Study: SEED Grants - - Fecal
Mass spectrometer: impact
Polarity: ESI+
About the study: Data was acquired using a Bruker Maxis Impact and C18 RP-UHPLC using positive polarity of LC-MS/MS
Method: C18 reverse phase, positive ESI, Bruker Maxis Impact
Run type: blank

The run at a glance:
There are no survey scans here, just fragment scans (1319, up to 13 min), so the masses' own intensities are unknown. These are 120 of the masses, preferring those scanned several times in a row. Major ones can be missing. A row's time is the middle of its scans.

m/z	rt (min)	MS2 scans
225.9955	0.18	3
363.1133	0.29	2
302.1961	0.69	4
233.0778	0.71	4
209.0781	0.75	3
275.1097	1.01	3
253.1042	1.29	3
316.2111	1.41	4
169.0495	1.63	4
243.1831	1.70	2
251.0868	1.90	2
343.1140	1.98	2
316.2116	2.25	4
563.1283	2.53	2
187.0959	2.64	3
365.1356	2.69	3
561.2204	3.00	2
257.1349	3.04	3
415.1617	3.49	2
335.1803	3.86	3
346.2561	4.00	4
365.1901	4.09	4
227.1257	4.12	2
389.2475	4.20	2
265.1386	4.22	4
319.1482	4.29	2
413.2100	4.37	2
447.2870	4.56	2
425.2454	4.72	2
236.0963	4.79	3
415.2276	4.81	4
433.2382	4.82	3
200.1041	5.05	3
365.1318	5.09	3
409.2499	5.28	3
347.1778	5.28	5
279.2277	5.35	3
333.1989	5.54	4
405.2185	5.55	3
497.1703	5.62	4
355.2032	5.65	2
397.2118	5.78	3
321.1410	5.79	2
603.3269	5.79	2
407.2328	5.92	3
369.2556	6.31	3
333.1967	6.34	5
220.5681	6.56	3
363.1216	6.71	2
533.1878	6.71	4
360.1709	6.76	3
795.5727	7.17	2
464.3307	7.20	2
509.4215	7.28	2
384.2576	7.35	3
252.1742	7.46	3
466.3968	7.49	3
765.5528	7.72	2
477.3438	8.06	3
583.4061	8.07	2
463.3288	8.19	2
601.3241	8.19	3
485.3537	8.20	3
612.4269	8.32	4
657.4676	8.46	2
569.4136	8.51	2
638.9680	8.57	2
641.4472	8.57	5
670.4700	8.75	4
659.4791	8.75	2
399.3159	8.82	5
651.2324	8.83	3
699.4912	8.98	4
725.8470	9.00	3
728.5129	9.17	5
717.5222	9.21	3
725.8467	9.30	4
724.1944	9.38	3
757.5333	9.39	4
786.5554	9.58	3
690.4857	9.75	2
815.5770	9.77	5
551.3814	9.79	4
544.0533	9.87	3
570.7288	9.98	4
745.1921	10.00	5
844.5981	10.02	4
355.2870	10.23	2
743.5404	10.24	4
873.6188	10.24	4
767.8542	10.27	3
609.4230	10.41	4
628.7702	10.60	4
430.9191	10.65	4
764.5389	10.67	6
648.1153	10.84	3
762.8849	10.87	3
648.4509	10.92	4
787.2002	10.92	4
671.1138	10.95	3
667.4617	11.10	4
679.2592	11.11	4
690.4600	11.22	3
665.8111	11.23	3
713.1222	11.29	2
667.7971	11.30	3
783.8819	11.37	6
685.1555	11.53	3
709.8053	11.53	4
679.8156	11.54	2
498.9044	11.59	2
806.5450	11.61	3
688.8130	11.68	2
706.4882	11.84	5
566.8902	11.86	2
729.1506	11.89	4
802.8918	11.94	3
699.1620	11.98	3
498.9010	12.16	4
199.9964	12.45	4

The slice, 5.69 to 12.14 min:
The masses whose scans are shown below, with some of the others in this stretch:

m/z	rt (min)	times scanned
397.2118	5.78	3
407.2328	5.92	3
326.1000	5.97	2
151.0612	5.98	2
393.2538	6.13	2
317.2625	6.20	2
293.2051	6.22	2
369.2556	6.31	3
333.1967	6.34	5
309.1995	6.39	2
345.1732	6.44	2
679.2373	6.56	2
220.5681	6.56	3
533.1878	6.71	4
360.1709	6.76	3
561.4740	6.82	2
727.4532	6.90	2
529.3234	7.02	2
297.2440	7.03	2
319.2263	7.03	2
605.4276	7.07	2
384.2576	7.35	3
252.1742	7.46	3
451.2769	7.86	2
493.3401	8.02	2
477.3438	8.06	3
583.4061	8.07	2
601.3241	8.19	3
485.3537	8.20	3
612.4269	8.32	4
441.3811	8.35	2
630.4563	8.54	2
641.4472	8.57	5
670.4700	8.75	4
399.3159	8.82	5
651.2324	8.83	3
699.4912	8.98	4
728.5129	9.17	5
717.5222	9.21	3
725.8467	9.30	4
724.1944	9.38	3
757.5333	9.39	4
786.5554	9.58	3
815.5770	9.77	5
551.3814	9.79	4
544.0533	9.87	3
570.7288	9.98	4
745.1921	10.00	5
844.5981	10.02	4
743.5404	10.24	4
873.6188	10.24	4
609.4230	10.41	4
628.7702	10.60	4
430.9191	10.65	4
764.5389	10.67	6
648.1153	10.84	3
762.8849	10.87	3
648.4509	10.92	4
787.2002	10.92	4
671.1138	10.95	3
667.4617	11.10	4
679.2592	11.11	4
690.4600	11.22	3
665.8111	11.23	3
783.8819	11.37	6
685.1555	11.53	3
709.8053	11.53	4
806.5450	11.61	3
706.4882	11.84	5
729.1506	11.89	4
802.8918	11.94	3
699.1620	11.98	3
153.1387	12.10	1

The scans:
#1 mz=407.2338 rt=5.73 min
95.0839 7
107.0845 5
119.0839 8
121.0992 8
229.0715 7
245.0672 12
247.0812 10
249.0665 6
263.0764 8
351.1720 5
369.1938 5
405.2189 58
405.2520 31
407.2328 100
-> Unassigned.

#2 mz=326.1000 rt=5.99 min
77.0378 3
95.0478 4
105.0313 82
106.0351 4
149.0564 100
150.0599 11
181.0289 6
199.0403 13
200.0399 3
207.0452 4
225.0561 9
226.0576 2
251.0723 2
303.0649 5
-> No annotation.

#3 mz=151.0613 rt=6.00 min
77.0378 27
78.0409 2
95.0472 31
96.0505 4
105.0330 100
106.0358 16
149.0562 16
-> Likely formula C6H6N4O ([M+H]+, ion C6H7N4O+). This scan alone may not settle the call. (p = 0.83)

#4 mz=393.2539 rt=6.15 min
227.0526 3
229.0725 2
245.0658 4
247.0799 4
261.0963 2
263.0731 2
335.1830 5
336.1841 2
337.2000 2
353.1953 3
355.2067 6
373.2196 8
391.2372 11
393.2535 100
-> Not annotated.

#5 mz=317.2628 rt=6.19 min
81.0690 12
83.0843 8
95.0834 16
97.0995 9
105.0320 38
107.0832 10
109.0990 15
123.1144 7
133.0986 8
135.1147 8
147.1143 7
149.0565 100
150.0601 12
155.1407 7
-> By mass alone: 97.0995 C7H13+, 83.0843 C6H11+.

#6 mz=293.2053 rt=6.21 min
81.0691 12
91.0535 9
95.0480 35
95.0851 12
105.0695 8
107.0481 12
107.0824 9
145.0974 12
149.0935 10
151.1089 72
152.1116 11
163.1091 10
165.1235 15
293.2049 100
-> Ranked ion formulas (unconfirmed): C13H29N2O5+ 0.59. If right, neutral C13H28N2O5, [M+H]+. Assuming C13H29N2O5+: peaks explained: 165.1235 C6H17N2O3+, 163.1091 C6H15N2O3+, 151.1089 C5H15N2O3+, 149.0935 C5H13N2O3+, 145.0974 C6H13N2O2+, 107.0824 C3H11N2O2+, 107.0481 C7H7O+, 105.0695 C8H9+, 95.0851 C7H11+, 95.0480 C6H7O+, 91.0535 C7H7+, 81.0691 C6H9+.

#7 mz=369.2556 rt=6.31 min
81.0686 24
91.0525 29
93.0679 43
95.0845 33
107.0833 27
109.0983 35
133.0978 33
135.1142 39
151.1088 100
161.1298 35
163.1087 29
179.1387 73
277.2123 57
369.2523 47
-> Unassigned.

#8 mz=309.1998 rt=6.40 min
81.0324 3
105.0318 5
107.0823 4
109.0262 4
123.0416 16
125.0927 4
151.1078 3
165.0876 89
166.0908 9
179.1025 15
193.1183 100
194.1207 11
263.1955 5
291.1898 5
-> Ranked ion formulas (unconfirmed): C13H29N2O6+ 0.51. If right, neutral C13H28N2O6, [M+H]+. Assuming C13H29N2O6+: fragments: 291.1898 C13H27N2O5+, 263.1955 C12H27N2O4+, 193.1183 C7H17N2O4+, 179.1025 C6H15N2O4+, 165.0876 C5H13N2O4+, 123.0416 C2H7N2O4+, 105.0318 C7H5O+.

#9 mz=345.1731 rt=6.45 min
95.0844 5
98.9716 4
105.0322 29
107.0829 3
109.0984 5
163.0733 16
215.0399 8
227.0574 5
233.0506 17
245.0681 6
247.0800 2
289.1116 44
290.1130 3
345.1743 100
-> Tentative composition C20H25O5+. This spectrum alone may not be enough to confirm it.

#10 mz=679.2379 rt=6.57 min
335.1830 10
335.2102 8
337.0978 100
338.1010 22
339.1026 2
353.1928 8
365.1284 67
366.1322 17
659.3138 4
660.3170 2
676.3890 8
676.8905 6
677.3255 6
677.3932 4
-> Ranked ion formulas (unconfirmed): C36H39O13+ 0.23.

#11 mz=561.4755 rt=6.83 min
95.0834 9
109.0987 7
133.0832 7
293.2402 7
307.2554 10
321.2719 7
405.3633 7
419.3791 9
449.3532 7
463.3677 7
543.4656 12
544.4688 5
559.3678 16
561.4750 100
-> Mass differences fit H2O to 543.4656.

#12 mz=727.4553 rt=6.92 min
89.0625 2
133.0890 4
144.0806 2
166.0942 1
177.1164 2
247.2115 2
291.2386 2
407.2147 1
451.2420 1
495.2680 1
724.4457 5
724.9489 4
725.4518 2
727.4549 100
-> Tentative composition C37H68NaO12+. Another ion of the same compound would help confirm this.

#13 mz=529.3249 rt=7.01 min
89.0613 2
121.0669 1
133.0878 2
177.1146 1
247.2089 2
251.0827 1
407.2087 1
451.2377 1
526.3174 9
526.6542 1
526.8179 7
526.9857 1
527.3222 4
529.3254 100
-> Tentative composition C26H51NaO7P+. Another ion of the same compound would help confirm this.

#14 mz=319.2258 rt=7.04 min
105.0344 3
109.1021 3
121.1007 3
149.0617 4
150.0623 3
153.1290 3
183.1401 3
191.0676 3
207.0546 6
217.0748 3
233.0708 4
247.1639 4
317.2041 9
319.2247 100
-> Tentative composition C20H31O3+. This scan alone may not settle the call.

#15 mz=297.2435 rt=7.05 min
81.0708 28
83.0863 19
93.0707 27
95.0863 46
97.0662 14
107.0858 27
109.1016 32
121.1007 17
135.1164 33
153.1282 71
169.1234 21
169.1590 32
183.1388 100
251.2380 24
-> Composition C18H33O3+; not identified further. (p = 1.00).
Fragment ions:
  81.0708: C6H9+
  83.0863: C6H11+
  93.0707: C7H9+
  95.0863: C7H11+
  97.0662: C6H9O+
  107.0858: C8H11+ (C10H22O3 lost)
  109.1016: C8H13+ (C10H20O3 lost)
  121.1007: C9H13+ (C9H20O3 lost)
  135.1164: C10H15+ (C8H18O3 lost)
  153.1282: C10H17O+ (C8H16O2 lost)
  169.1234: C10H17O2+ (C8H16O lost)
  169.1590: C11H21O+ (C7H12O2 lost)
  183.1388: C11H19O2+ (C7H14O lost)
  251.2380: C17H31O+ (CH2O2 lost)

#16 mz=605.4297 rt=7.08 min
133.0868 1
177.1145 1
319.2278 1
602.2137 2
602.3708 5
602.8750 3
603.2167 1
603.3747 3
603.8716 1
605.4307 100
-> Tentative composition C30H62NaO10+. This scan alone may not settle the call.

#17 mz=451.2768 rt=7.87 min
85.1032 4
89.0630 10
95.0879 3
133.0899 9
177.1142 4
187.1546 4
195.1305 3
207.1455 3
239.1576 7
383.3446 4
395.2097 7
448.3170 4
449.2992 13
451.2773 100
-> By mass alone: 85.1032 C6H13+.

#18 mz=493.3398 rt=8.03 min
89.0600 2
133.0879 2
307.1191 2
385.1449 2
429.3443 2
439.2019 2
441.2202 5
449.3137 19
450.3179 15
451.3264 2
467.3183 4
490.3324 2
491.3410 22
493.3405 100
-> By mass alone: 89.0600 C4H9O2+.

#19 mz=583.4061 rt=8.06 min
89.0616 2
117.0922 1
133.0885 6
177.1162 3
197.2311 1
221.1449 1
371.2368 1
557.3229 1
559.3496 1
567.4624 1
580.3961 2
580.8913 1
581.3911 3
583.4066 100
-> By mass alone: 89.0616 C4H9O2+. Commonly read as 89.0616 (polyethylene glycol unit), though other structures fit.

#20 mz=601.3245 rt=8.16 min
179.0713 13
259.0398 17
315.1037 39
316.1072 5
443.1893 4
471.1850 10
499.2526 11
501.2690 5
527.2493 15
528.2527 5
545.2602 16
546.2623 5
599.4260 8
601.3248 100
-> Mass differences fit C4H8 to 545.2602. Ranked ion formulas (unconfirmed): C30H49O12+ 0.18.

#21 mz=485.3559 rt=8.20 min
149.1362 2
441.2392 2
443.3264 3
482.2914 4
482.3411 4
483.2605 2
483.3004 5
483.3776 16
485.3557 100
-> Tentative composition C29H50NaO4+. Another ion of the same compound would help confirm this.

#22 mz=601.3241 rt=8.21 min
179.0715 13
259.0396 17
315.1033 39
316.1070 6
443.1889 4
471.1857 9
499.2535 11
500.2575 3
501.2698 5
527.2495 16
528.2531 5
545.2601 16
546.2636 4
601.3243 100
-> Mass differences fit C4H8 to 545.2601. Ranked ion formulas (unconfirmed): C30H49O12+ 0.31.

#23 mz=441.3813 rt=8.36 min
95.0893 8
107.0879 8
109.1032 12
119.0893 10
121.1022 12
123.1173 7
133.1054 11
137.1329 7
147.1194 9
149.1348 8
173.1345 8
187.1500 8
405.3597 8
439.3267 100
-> By mass alone: 121.1022 C9H13+, 109.1032 C8H13+.

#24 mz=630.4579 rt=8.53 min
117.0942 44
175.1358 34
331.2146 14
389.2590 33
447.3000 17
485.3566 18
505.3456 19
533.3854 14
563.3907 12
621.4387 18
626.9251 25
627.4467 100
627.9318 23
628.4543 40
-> Composition C32H65NNaO9+; not identified further. Another ion of the same compound would help confirm this.

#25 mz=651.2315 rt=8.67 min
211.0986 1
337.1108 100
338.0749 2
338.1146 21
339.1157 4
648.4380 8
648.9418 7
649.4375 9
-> Ranked ion formulas (unconfirmed): C31H39O15+ 0.19.

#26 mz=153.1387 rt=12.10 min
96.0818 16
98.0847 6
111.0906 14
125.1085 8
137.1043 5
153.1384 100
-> Composition C9H17N2+; not identified further. (p = 1.00). Likely class: Azepanes.
Fragment ions:
  96.0818: C6H10N+ (C3H7N lost)
  111.0906: C6H11N2+ (C3H6 lost)
  125.1085: C7H13N2+ (C2H4 lost)
  153.1384: precursor

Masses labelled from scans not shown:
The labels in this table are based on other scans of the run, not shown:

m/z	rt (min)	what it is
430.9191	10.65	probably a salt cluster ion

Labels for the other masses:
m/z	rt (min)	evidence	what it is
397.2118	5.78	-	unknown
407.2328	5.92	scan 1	unknown
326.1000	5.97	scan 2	unknown
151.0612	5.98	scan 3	probably C6H6N4O [M+H]+
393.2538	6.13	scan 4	unknown
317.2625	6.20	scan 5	unknown
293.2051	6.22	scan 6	unknown
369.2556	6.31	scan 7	unknown
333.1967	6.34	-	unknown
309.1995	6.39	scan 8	unknown
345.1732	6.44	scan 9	tentatively C20H25O5+
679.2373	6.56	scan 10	unknown
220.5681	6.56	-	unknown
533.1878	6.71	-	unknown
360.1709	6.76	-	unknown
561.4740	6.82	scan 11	unknown
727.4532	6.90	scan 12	tentatively C37H68NaO12+, in a PEG-type series, so probably a contaminant
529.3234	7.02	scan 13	tentatively C26H51NaO7P+
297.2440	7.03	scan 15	C18H33O3+
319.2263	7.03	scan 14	tentatively C20H31O3+
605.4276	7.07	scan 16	tentatively C30H62NaO10+
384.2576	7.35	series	likely a PEG-type polymer or detergent, in a series 44.026 Da apart in neutral mass
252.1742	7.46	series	likely a PEG-type polymer or detergent, in a series 44.026 Da apart in neutral mass
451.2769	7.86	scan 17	unknown
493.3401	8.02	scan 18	unknown
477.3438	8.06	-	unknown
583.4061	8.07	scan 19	unknown
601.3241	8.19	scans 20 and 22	unknown
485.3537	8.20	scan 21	tentatively C29H50NaO4+
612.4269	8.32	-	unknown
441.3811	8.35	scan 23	unknown
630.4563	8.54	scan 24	probably C32H65NNaO9+
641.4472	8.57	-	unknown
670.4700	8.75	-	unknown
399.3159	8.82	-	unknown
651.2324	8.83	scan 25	unknown
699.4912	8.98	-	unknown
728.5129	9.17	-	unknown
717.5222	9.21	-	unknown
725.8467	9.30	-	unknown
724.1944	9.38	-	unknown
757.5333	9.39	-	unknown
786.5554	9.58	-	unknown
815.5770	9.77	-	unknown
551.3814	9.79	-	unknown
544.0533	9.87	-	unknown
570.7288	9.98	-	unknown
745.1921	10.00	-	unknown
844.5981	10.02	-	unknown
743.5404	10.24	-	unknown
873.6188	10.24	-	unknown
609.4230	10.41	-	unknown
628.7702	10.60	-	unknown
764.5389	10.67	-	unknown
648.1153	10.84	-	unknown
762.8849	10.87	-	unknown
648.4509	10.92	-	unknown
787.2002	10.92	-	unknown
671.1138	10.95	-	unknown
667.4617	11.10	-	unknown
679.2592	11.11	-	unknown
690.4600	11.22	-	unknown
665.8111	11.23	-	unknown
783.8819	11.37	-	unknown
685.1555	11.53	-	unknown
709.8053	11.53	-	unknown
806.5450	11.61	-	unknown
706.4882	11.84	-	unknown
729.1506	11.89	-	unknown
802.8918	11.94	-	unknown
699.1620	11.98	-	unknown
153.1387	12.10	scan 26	C9H17N2+